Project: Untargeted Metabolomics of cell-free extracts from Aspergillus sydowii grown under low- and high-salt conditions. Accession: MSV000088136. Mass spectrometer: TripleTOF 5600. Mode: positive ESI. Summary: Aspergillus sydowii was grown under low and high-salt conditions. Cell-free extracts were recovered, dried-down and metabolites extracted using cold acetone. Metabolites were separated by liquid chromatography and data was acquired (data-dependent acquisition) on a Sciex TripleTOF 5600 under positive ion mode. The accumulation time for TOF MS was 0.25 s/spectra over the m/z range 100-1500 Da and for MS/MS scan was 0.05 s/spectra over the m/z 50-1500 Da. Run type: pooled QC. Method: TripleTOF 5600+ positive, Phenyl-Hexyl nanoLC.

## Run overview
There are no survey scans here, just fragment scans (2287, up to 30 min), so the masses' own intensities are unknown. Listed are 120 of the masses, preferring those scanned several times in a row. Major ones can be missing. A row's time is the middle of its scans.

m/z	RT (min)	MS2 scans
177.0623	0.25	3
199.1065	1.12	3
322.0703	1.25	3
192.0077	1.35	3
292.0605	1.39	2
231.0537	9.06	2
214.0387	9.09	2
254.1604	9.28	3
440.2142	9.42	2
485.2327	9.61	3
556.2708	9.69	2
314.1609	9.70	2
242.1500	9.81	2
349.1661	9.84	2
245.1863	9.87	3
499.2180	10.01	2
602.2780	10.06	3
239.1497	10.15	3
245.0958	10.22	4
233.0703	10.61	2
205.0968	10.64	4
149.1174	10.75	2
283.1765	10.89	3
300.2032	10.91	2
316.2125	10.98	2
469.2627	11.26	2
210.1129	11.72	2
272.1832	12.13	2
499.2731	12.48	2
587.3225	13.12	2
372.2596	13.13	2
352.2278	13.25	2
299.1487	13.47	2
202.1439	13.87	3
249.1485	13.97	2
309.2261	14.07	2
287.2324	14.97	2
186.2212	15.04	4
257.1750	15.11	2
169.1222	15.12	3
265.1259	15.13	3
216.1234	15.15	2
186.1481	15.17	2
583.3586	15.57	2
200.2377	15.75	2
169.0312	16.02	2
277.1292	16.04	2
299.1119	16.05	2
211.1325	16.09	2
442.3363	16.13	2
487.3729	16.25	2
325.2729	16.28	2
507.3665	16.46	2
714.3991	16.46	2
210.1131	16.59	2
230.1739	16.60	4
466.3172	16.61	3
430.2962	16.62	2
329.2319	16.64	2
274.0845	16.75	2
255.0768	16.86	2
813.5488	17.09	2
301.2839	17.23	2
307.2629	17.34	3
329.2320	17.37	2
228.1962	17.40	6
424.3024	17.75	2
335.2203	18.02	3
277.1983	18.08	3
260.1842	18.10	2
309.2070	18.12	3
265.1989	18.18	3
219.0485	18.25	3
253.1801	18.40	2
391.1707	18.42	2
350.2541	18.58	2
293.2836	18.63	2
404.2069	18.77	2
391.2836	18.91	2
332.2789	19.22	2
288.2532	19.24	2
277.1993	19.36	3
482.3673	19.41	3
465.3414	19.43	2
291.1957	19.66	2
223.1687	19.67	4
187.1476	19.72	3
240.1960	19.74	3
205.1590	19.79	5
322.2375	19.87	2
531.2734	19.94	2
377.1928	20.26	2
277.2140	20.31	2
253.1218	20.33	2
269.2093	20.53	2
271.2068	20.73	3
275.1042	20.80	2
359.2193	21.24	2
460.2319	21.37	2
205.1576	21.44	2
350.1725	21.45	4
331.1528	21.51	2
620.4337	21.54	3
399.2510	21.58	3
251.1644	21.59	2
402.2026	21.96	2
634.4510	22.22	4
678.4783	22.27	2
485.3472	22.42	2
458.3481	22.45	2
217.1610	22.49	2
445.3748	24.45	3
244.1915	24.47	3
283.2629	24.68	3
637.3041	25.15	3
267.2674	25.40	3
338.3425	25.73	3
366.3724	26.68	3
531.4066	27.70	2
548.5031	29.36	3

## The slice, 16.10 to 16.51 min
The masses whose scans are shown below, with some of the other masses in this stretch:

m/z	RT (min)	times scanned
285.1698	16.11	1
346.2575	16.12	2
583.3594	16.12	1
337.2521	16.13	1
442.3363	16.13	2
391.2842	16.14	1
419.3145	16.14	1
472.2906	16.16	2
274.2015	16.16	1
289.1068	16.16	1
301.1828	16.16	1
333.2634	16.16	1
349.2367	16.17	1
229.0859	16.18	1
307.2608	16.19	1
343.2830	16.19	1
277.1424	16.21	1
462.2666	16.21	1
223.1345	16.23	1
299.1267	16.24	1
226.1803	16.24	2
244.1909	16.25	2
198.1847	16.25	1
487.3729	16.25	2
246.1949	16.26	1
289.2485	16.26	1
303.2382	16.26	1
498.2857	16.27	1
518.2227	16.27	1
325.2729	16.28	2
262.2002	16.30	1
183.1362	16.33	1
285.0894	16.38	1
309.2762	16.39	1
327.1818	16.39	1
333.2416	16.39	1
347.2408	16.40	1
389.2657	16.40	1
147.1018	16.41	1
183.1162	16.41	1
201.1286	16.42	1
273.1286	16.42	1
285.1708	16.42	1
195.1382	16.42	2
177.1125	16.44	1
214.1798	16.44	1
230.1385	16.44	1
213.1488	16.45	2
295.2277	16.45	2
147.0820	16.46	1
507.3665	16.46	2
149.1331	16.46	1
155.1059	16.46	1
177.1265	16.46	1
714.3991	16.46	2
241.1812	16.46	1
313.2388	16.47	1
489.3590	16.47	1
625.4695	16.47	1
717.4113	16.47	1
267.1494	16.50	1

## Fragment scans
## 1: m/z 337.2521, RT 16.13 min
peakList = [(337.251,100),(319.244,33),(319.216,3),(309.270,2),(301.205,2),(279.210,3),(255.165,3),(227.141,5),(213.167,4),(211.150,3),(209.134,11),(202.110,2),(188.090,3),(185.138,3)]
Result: Best ion formula, uncertain: C24H33O+.
Peak formulas, by exact mass:
209.134 = C16H17+
211.150 = C16H19+
279.210 = C21H27+ (loss of C3H6O)
319.244 = C24H31+ (loss of H2O)
337.251 = C24H33O+ (precursor)

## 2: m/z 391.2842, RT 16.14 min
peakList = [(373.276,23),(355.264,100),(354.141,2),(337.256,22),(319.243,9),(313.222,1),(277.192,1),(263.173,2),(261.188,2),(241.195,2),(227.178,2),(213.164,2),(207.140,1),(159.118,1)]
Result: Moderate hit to cholic acid, CC(CCC(=O)O)C1CCC2C3C(O)CC4CC(O)CCC4(C)C3CC(O)C12C; C24H40O5 as [M+H-H2O]+. The formula is firmer than the structure. (Steroids and steroid derivatives).
Peak formulas, by exact mass:
159.118 = C12H15+
207.140 = C13H19O2+
213.164 = C16H21+
227.178 = C17H23+
241.195 = C18H25+
319.243 = C24H31+
337.256 = C24H33O+ (loss of 3 H2O)
355.264 = C24H35O2+ (loss of 2 H2O)
373.276 = C24H37O3+ (loss of H2O)

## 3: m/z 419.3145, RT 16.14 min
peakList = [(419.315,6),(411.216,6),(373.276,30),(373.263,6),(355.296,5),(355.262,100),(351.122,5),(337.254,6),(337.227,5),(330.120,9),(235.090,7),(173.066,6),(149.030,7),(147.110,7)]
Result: Best ion formula, uncertain: C26H43O4+. Class: Steroids and steroid derivatives.
Peak formulas, by exact mass:
337.254 = C24H33O+
355.262 = C24H35O2+
373.276 = C24H37O3+ (loss of C2H6O)
419.315 = C26H43O4+ (precursor)

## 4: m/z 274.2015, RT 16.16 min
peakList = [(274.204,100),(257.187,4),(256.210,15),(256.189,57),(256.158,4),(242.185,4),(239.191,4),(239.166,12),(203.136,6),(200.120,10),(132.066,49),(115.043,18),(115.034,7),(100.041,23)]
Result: Ion formula C14H28NO4+; adduct and structure open.
Peak formulas, by exact mass:
100.041 = C4H6NO2+
132.066 = C5H10NO3+
239.166 = C14H23O3+ (loss of H2O + NH3)
256.189 = C14H26NO3+ (loss of H2O)
274.204 = C14H28NO4+ (precursor)

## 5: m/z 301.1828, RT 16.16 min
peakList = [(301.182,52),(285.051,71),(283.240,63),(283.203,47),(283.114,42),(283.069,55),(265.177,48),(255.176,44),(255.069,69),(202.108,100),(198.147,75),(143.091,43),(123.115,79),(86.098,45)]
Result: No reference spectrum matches. No formula scored well. Small ions: 86.098 C5H12N+. Commonly read as 86.098 (leucine or isoleucine immonium), though other structures fit.

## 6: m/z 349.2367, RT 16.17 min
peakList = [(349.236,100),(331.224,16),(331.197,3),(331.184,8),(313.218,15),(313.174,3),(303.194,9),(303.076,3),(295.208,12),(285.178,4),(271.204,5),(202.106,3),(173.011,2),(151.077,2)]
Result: Ion C21H33O4+, likely [M+H]+ of C21H32O4; structure open.

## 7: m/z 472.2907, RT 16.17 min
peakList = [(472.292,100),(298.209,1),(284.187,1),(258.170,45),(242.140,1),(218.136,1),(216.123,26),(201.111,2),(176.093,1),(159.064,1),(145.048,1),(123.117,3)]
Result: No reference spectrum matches. Candidate ion formulas, none certain: C24H42NO8+, score 0.64. If C24H42NO8+: fragments: 258.170 C13H24NO4+, 216.123 C10H18NO4+, 123.117 C9H15+.

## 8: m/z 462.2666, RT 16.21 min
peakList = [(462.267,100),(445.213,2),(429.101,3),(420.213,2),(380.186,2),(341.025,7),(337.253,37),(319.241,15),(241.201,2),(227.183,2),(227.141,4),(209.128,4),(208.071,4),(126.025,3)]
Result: Ion formula C26H40NO4S+; adduct and structure open. Class: Steroids and steroid derivatives.
Peak formulas, by exact mass:
227.183 = C14H27S+
241.201 = C15H29S+
319.241 = C24H31+
337.253 = C24H33O+
462.267 = C26H40NO4S+ (precursor)

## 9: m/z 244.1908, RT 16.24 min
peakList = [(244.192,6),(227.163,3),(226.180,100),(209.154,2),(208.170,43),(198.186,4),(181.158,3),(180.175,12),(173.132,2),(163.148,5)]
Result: Ion formula C13H26NO3+; adduct and structure open.
Peak formulas, by exact mass:
163.148 = C12H19+
180.175 = C12H22N+ (loss of CH2O2 + H2O)
198.186 = C12H24NO+ (loss of CH2O2)
208.170 = C13H22NO+ (loss of 2 H2O)
226.180 = C13H24NO2+ (loss of H2O)
244.192 = C13H26NO3+ (precursor)

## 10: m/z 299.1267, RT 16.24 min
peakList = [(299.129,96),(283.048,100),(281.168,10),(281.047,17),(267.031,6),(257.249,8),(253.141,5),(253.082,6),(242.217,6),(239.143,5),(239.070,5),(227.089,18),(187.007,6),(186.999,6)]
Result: Best ion formula, uncertain: C16H20NaO4+. Another ion of the same compound would help confirm this.

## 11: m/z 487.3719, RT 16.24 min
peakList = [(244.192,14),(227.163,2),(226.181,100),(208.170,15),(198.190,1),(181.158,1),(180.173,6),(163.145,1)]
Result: Ion formula C26H51N2O6+; adduct and structure open.
Peak formulas, by exact mass:
208.170 = C13H22NO+
226.181 = C13H24NO2+
244.192 = C13H26NO3+

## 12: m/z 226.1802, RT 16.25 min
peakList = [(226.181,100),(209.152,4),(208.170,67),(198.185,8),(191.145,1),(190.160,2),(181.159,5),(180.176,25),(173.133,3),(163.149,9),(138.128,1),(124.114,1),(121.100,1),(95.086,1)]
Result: Ion formula C13H24NO2+; adduct and structure open.
Peak formulas, by exact mass:
163.149 = C12H19+ (loss of CH5NO2)
173.133 = C13H17+ (loss of 2 H2O + NH3)
180.176 = C12H22N+ (loss of CH2O2)
181.159 = C12H21O+ (loss of CH3NO)
198.185 = C12H24NO+ (loss of CO)
208.170 = C13H22NO+ (loss of H2O)
226.181 = C13H24NO2+ (precursor)

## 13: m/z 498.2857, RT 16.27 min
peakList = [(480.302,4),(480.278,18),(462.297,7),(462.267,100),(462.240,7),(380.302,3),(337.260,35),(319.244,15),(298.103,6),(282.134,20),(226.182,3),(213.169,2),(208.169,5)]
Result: Ion C26H44NO6S+, likely [M+H]+ of C26H43NO6S; structure open. Class: Steroids and steroid derivatives.
Peak formulas, by exact mass:
208.169 = C13H22NO+
282.134 = C14H20NO5+
462.267 = C26H40NO4S+ (loss of 2 H2O)
480.278 = C26H42NO5S+ (loss of H2O)

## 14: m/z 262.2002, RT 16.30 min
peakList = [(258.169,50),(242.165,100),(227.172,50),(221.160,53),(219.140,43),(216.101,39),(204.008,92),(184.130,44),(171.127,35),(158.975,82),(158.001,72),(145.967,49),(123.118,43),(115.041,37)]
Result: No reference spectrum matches. No formula scored well.

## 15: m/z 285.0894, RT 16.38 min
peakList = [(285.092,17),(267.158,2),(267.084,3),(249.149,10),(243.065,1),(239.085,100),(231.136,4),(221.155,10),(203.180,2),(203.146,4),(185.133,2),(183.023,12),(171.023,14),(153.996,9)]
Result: Ion C12H17N2O4S+, likely [M+H]+ of C12H16N2O4S; structure open. Class: Carboxylic acids and derivatives.
Peak formulas, by exact mass:
153.996 = C6H4NO2S+
171.023 = C6H7N2O2S+
183.023 = C7H7N2O2S+
239.085 = C11H15N2O2S+ (loss of CH2O2)
285.092 = C12H17N2O4S+ (precursor)
Structure candidates for C12H16N2O4S [M+H]+, most likely first:
CCC(C)C(NC(=O)c1cc(C(N)=O)cs1)C(=O)O, p=19%
3-methyl-2-[(2-nitrophenyl)sulfanylamino]pentanoic acid, CCC(C)C(NSc1ccccc1[N+](=O)[O-])C(=O)O, p=12%
not listed, p=69%

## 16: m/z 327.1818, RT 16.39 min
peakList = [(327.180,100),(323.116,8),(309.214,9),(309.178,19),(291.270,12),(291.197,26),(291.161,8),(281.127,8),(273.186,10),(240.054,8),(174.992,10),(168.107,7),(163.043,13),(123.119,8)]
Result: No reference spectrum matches. No formula scored well. Neutral losses: 2 H2O to 291.161. Small ions: 123.119 C9H15+.

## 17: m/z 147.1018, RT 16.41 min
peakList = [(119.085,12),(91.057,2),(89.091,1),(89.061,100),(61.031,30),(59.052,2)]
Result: Ion C7H15O3+, likely [M+H]+ of C7H14O3; structure open.
Peak formulas, by exact mass:
89.061 = C4H9O2+ (loss of C3H6O)
Structure candidates for C7H14O3 [M+H]+, most likely first:
2-ethoxy-2,4-dimethyl-1,3-dioxolane, CCOC1(C)OCC(C)O1, p=7%
2-(ethoxymethyl)-4-methyl-1,3-dioxolane, CCOCC1OCC(C)O1, p=7%
4-ethoxy-2,2-dimethyl-1,3-dioxolane, CCOC1COC(C)(C)O1, p=5%
not listed, p=81%

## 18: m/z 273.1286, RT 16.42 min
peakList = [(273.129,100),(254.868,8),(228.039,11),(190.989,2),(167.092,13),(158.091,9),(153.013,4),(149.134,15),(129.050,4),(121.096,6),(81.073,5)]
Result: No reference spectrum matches. No formula scored well. Small ions: 149.134 C11H17+, 121.096 C4H13N2O2+.

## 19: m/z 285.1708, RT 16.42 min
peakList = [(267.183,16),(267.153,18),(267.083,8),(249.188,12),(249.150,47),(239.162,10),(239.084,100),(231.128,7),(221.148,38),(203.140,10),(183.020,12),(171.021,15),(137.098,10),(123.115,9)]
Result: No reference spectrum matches. No formula scored well. Neutral losses: 2 H2O to 249.150. Small ions: 137.098 C9H13O+.

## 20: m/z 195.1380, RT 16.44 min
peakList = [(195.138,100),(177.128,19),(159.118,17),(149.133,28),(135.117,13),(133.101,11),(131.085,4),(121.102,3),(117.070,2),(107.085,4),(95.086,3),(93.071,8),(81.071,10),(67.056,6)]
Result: Ion formula C12H19O2+; adduct and structure open.
Peak formulas, by exact mass:
67.056 = C5H7+
81.071 = C6H9+
93.071 = C7H9+
95.086 = C7H11+
107.085 = C8H11+ (loss of C4H8O2)
117.070 = C9H9+
121.102 = C9H13+ (loss of C3H6O2)
131.085 = C10H11+
133.101 = C10H13+ (loss of C2H6O2)
135.117 = C10H15+ (loss of C2H4O2)
149.133 = C11H17+ (loss of CH2O2)
159.118 = C12H15+ (loss of 2 H2O)
177.128 = C12H17O+ (loss of H2O)
195.138 = C12H19O2+ (precursor)

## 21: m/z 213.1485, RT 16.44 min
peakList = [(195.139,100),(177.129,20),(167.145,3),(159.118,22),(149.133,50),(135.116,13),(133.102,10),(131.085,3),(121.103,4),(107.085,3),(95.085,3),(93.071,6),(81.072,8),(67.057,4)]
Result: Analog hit: Loliolide | CC1(C)CC(O)CC2(C)OC(=O)C=C12 | [M+H]+ | delta +16.0313 | +CH4. Formula C12H20O3, [M+H]+. Treat the relationship as a lead only.
Peak formulas, by exact mass:
81.072 = C6H9+
93.071 = C7H9+
95.085 = C7H11+
107.085 = C8H11+
121.103 = C9H13+ (loss of C3H8O3)
131.085 = C10H11+
133.102 = C10H13+
135.116 = C10H15+ (loss of C2H6O3)
149.133 = C11H17+ (loss of CH2O2 + H2O)
159.118 = C12H15+ (loss of 3 H2O)
167.145 = C11H19O+ (loss of CH2O2)
177.129 = C12H17O+ (loss of 2 H2O)
195.139 = C12H19O2+ (loss of H2O)

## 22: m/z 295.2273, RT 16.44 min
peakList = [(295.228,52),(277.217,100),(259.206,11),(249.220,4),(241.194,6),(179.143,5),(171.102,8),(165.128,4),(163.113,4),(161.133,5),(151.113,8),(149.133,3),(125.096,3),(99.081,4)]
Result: Ion formula C18H31O3+; adduct and structure open.
Peak formulas, by exact mass:
151.113 = C10H15O+
161.133 = C12H17+
171.102 = C9H15O3+
179.143 = C12H19O+
241.194 = C18H25+ (loss of 3 H2O)
249.220 = C17H29O+ (loss of CH2O2)
259.206 = C18H27O+ (loss of 2 H2O)
277.217 = C18H29O2+ (loss of H2O)
295.228 = C18H31O3+ (precursor)

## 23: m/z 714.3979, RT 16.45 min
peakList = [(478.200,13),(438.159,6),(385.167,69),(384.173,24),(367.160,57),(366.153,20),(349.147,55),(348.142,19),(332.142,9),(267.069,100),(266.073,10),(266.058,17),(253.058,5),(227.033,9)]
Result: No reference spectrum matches. Candidate ion formulas, none certain: C43H56NO8+, score 0.08.

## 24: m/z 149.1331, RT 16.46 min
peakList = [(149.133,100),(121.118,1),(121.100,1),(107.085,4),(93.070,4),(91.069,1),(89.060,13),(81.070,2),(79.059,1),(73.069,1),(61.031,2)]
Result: Ion formula C11H17+; adduct and structure open.

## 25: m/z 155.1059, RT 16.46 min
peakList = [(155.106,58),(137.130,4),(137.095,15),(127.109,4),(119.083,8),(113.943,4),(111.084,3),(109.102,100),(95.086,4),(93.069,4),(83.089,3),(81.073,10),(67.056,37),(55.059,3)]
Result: Ion formula C9H15O2+; adduct and structure open.
Peak formulas, by exact mass:
67.056 = C5H7+ (loss of C4H8O2)
95.086 = C7H11+ (loss of C2H4O2)
109.102 = C8H13+ (loss of CH2O2)
137.095 = C9H13O+ (loss of H2O)
155.106 = C9H15O2+ (precursor)

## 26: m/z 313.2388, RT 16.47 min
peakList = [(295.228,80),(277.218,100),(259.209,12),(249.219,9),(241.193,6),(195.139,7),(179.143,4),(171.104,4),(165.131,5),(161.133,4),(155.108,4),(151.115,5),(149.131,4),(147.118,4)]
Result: Ion formula C18H33O4+; adduct and structure open.
Peak formulas, by exact mass:
147.118 = C11H15+
155.108 = C9H15O2+
195.139 = C12H19O2+
259.209 = C18H27O+ (loss of 3 H2O)
277.218 = C18H29O2+ (loss of 2 H2O)
295.228 = C18H31O3+ (loss of H2O)

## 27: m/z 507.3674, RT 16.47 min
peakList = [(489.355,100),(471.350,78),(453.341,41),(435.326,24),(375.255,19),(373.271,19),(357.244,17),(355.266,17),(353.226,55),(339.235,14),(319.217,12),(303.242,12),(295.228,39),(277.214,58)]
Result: Ion formula C30H51O6+; adduct and structure open. A better scan would help confirm this.
Peak formulas, by exact mass:
295.228 = C18H31O3+
375.255 = C23H35O4+
435.326 = C30H43O2+
453.341 = C30H45O3+ (loss of 3 H2O)
471.350 = C30H47O4+ (loss of 2 H2O)
489.355 = C30H49O5+ (loss of H2O)

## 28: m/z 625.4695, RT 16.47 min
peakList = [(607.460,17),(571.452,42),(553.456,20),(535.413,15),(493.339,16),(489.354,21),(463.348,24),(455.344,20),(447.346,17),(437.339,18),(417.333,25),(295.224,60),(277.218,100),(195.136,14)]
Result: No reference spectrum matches. Candidate ion formulas, none certain: C37H61N4O4+, score 0.17. Neutral losses: H2O to 607.460.

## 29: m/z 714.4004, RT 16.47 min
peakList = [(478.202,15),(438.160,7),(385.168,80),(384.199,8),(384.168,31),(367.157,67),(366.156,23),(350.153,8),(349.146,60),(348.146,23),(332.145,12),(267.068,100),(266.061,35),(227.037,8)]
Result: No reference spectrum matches. Candidate ion formulas, none certain: C43H56NO8+, score 0.11.

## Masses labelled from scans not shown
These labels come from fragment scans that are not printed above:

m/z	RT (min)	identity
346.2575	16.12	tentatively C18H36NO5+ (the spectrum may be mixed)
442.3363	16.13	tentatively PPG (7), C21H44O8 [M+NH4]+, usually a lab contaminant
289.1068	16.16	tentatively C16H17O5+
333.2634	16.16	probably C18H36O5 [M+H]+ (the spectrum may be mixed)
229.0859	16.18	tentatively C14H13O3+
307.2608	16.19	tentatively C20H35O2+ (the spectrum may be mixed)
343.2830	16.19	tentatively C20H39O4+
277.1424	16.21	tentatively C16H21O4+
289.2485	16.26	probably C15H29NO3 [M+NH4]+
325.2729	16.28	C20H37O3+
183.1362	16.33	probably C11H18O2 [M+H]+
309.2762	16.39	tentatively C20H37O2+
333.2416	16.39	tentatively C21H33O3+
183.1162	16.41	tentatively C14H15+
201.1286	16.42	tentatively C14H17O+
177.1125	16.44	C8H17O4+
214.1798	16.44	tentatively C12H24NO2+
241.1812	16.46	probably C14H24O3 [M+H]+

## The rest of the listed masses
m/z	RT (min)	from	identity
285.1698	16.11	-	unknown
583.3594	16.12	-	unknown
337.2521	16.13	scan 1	tentatively C24H33O+
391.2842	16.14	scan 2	tentatively cholic acid or an isomer, C24H40O5 [M+H-H2O]+
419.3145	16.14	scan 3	tentatively C26H43O4+
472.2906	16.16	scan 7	unknown
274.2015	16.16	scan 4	C14H28NO4+
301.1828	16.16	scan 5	unknown
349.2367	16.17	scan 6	probably C21H32O4 [M+H]+
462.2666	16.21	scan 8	C26H40NO4S+
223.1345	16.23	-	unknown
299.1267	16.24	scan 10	tentatively C16H20NaO4+
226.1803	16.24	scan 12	C13H24NO2+
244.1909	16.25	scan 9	C13H26NO3+
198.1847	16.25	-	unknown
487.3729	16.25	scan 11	C26H51N2O6+
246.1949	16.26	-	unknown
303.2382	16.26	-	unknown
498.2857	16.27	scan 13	probably C26H43NO6S [M+H]+
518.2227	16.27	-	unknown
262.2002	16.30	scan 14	unknown
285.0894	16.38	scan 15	probably C12H16N2O4S [M+H]+
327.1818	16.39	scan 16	unknown
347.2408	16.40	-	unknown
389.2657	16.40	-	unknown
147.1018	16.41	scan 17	probably C7H14O3 [M+H]+
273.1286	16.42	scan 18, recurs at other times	unknown (perhaps background, or a peak's tail)
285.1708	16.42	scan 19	unknown
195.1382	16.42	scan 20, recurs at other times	C12H19O2+ (perhaps background, or a peak's tail)
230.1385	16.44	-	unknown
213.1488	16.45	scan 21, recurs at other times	probably C12H20O3 [M+H]+ (perhaps background, or a peak's tail)
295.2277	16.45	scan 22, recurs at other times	C18H31O3+ (perhaps background, or a peak's tail)
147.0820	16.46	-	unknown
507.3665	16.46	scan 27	probably C30H51O6+
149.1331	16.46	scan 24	probably C11H17+
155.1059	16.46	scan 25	C9H15O2+
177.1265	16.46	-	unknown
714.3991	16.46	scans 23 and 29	unknown
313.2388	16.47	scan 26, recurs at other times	C18H33O4+ (perhaps background, or a peak's tail)
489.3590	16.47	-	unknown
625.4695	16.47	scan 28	unknown
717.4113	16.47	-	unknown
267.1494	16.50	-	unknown